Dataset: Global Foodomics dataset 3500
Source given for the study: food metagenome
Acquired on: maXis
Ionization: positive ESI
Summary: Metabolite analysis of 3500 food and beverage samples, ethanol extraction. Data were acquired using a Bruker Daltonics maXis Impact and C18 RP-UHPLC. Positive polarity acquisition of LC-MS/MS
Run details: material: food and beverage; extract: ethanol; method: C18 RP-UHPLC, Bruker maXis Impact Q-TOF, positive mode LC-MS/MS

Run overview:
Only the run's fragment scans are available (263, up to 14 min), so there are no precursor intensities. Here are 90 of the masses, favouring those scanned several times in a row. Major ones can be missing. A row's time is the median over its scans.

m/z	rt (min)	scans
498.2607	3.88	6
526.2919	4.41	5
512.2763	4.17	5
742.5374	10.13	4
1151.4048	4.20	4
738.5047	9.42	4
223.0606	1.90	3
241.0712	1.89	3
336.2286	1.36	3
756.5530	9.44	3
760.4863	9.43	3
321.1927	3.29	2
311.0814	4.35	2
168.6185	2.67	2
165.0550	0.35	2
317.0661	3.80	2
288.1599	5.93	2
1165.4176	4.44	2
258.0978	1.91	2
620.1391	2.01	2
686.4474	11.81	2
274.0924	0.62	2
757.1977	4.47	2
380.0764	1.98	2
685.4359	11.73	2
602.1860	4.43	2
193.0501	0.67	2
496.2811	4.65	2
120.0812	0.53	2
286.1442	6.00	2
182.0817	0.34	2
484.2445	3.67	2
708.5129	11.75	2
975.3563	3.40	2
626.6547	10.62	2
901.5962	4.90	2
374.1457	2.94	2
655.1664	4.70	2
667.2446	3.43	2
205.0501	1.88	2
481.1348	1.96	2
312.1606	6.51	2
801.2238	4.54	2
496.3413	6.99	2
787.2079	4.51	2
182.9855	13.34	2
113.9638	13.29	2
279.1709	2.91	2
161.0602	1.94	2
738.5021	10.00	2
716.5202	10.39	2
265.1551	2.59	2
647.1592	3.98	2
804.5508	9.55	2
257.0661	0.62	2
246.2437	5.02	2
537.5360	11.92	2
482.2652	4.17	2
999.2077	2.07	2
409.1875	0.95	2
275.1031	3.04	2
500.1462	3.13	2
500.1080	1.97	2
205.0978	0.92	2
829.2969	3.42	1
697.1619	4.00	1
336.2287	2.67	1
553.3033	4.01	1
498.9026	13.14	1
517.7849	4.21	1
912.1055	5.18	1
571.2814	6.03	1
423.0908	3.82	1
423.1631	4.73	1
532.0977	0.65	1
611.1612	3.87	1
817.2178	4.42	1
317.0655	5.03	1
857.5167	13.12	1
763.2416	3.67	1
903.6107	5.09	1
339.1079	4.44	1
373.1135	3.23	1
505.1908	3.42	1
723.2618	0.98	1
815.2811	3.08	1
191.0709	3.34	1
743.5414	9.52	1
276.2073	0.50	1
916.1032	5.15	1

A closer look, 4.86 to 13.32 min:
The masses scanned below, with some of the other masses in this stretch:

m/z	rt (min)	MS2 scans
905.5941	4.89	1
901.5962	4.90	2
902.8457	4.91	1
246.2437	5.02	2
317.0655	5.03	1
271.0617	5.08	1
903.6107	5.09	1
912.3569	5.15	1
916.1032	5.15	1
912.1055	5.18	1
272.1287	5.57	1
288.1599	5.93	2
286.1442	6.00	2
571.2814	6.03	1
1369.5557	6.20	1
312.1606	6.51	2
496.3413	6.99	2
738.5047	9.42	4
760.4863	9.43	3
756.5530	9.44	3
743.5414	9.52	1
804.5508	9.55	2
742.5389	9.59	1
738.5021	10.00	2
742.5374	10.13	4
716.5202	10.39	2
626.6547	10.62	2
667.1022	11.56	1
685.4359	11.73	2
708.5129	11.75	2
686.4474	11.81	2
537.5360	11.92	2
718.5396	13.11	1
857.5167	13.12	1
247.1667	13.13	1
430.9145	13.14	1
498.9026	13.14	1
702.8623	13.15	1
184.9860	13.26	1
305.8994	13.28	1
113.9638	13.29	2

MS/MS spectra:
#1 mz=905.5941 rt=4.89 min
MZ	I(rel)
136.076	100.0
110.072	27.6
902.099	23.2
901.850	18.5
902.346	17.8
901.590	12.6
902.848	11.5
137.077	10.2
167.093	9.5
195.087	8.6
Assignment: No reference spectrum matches. No formula scored well. Small ions: 167.093 C7H11N4O+, 136.076 C8H10NO+, 110.072 C5H8N3+. Often a marker: 136.076 (tyrosine immonium), 110.072 (histidine immonium); isomers are possible.

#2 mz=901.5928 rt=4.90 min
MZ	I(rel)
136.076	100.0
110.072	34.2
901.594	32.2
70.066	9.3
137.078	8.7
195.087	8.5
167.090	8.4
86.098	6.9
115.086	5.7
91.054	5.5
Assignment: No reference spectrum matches. No formula scored well. Small ions: 136.076 C8H10NO+, 110.072 C5H8N3+, 91.054 C7H7+. Often a marker: 136.076 (tyrosine immonium), 110.072 (histidine immonium); isomers are possible.

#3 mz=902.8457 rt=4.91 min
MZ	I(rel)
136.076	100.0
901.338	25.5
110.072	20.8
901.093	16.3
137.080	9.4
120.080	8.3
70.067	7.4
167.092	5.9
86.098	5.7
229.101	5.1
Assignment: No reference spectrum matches. No formula scored well. Small ions: 136.076 C8H10NO+, 110.072 C5H8N3+. Often a marker: 136.076 (tyrosine immonium), 110.072 (histidine immonium); isomers are possible.

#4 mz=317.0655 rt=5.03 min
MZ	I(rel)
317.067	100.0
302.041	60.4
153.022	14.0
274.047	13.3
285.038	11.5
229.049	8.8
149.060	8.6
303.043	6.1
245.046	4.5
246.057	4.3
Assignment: Ion formula probably C16H13O7+. This scan alone may not settle the call.

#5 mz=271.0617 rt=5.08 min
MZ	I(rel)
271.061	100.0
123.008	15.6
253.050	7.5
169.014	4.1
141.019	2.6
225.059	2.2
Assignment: [M+H]+ of Baicalein (C15H10O5); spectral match. O=c1cc(-c2ccccc2)oc2cc(O)c(O)c(O)c12.
Fragment ions:
m/z 141.019 C6H5O4+ (loss of C9H6O)
m/z 169.014 C7H5O5+ (loss of C8H6)
m/z 253.050 C15H9O4+ (loss of H2O)
m/z 271.061 precursor

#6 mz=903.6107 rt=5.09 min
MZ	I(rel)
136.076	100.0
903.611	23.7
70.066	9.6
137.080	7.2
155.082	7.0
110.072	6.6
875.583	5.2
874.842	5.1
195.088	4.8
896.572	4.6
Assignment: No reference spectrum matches. No formula scored well. Small ions: 155.082 C7H11N2O2+, 136.076 C8H10NO+, 110.072 C5H8N3+. Often a marker: 136.076 (tyrosine immonium); isomers are possible.

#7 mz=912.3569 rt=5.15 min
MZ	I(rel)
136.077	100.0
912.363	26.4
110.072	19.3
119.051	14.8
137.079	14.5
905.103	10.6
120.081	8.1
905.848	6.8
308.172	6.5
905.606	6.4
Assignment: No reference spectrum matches. No formula scored well. Small ions: 120.081 C8H10N+.

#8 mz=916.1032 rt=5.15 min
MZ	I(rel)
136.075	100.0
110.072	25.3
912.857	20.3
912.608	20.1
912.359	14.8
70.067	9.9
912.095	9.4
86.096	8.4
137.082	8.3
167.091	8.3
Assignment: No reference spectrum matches. No formula scored well. Small ions: 167.091 C6H15O5+, 137.082 C6H9N4+, 136.075 C8H10NO+, 110.072 C5H8N3+. Often a marker: 136.075 (tyrosine immonium), 110.072 (histidine immonium); isomers are possible.

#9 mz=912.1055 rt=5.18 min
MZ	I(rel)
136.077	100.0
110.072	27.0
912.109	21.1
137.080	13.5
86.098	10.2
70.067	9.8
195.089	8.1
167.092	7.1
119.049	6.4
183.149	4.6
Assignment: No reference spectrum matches. No formula scored well. Small ions: 167.092 C6H15O5+, 110.072 C5H8N3+. Often a marker: 110.072 (histidine immonium); isomers are possible.

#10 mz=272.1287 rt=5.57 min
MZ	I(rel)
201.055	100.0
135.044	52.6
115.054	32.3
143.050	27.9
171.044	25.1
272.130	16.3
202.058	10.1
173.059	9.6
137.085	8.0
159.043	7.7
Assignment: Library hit: Piperyline; C16H17NO3; [M+H]+; O=C(C=CC=Cc1ccc2c(c1)OCO2)N1CCCC1.
Fragment ions:
m/z 115.054 C9H7+ (loss of C7H11NO3)
m/z 135.044 C8H7O2+ (loss of C8H11NO)
m/z 143.050 C10H7O+ (loss of C6H11NO2)
m/z 171.044 C11H7O2+ (loss of C5H11NO)
m/z 173.059 C11H9O2+ (loss of C5H9NO)
m/z 201.055 C12H9O3+ (loss of C4H9N)
m/z 272.130 precursor

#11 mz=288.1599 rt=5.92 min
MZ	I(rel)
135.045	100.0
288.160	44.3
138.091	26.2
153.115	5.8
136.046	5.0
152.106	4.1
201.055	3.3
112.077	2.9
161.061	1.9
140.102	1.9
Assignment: Level 2: Piperanine | C17H21NO3 | [M+H]+ | O=C(C=CCCc1ccc2c(c1)OCO2)N1CCCCC1. Belongs to Organoheterocyclic compounds / Benzodioxoles.
Fragment ions:
m/z 135.045 C8H7O2+ methylenedioxybenzyl or methoxybenzoyl
m/z 138.091 C8H12NO+ (loss of C9H10O2)
m/z 152.106 C9H14NO+ (loss of C8H8O2)
m/z 288.160 precursor

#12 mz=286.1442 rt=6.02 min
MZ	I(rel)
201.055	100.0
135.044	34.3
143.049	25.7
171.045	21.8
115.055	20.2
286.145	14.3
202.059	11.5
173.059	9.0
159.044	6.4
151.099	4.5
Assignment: [M+H]+ of Piperine (C17H19NO3); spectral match. O=C(C=CC=Cc1ccc2c(c1)OCO2)N1CCCCC1. Belongs to Alkaloids and derivatives.
Fragment ions:
m/z 115.055 C9H7+ (loss of C8H13NO3)
m/z 135.044 C8H7O2+ (loss of C9H13NO)
m/z 143.049 C10H7O+ (loss of C7H13NO2)
m/z 159.044 C10H7O2+ (loss of C7H13NO)
m/z 171.045 C11H7O2+ (loss of C6H13NO)
m/z 173.059 C11H9O2+ (loss of C6H11NO)
m/z 201.055 C12H9O3+ (loss of C5H11N)
m/z 286.145 precursor

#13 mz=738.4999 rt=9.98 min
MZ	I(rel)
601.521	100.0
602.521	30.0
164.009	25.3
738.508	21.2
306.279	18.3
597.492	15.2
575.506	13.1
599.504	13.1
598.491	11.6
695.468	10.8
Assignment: Ion formula probably C41H71NO8P+. The selected precursor is its M+2 isotope peak. Confidence 0.58.

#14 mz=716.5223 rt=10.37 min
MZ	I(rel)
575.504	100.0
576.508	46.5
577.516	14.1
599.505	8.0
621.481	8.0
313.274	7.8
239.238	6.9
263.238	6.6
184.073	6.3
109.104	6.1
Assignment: Ion formula C39H75NO8P+; adduct and structure open. Confidence 0.98. Class: Glycerophospholipids. This scan alone may not settle the call.
Fragment ions:
m/z 184.073 C5H15NO4P+
m/z 239.238 C16H31O+
m/z 263.238 C18H31O+
m/z 313.274 C19H37O3+
m/z 575.504 C37H67O4+ (loss of C2H8NO4P)

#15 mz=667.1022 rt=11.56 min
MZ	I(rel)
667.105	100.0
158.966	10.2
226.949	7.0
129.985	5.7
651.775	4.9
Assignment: Likely inorganic or metal-containing ion. Confidence 0.65.

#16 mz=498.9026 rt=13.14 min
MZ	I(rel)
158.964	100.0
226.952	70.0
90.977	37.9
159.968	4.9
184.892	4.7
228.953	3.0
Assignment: Likely salt cluster ion. Confidence 0.96.

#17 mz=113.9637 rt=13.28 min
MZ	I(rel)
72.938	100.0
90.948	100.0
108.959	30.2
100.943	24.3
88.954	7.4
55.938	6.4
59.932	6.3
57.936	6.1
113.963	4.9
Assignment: Likely inorganic or metal-containing ion. Confidence 0.80.

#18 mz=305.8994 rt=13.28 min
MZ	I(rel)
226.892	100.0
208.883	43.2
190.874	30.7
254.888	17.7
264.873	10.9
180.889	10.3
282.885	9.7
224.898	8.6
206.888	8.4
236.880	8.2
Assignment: Likely inorganic or metal-containing ion. This scan alone may not settle the call. Confidence 0.78.

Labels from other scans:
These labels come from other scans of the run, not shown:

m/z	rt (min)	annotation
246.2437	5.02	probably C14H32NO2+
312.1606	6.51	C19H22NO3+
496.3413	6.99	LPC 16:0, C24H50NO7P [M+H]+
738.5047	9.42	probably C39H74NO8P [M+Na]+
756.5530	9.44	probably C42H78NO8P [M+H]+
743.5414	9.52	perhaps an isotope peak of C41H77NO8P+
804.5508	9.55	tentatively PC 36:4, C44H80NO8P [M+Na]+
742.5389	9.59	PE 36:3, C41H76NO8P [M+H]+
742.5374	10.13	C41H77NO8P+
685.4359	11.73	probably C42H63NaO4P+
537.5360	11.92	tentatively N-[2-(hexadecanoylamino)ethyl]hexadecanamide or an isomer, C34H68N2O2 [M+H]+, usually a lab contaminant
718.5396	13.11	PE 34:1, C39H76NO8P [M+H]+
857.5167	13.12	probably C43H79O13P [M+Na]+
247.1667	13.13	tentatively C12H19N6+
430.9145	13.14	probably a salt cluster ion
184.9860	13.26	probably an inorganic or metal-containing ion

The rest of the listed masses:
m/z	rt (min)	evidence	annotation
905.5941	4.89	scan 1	not assigned
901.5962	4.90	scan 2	not assigned
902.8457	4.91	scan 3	not assigned
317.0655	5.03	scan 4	tentatively C16H13O7+
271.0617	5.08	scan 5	putatively Baicalein, C15H10O5 [M+H]+
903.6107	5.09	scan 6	not assigned
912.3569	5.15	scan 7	not assigned
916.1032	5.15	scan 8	not assigned
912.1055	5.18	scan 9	not assigned
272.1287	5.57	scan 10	putatively Piperyline, C16H17NO3 [M+H]+
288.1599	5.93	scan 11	putatively Piperanine, C17H21NO3 [M+H]+
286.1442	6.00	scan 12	putatively Piperine, C17H19NO3 [M+H]+
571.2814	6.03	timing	probably [2M+H]+ of the molecule that gives 286.1442 (putatively Piperine)
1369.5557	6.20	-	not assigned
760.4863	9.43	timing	probably [M+2Na-H]+ of the molecule that gives 738.5047 (C39H74NO8P)
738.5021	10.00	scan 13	perhaps an isotope peak of C41H71NO8P+
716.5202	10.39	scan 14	probably C39H75NO8P+
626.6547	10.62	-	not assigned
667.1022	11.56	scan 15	probably an inorganic or metal-containing ion
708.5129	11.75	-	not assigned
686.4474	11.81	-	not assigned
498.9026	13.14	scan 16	probably a salt cluster ion
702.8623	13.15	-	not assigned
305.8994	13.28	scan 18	probably an inorganic or metal-containing ion
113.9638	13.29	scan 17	probably an inorganic or metal-containing ion

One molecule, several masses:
- At 6.00 min, 2 masses probably come from one molecule, putatively Piperine (C17H19NO3): 286.1442 [M+H]+ and 571.2814 [2M+H]+.
- At 9.42 min, 2 masses probably come from one molecule, C39H74NO8P: 738.5047 [M+Na]+ and 760.4863 [M+2Na-H]+.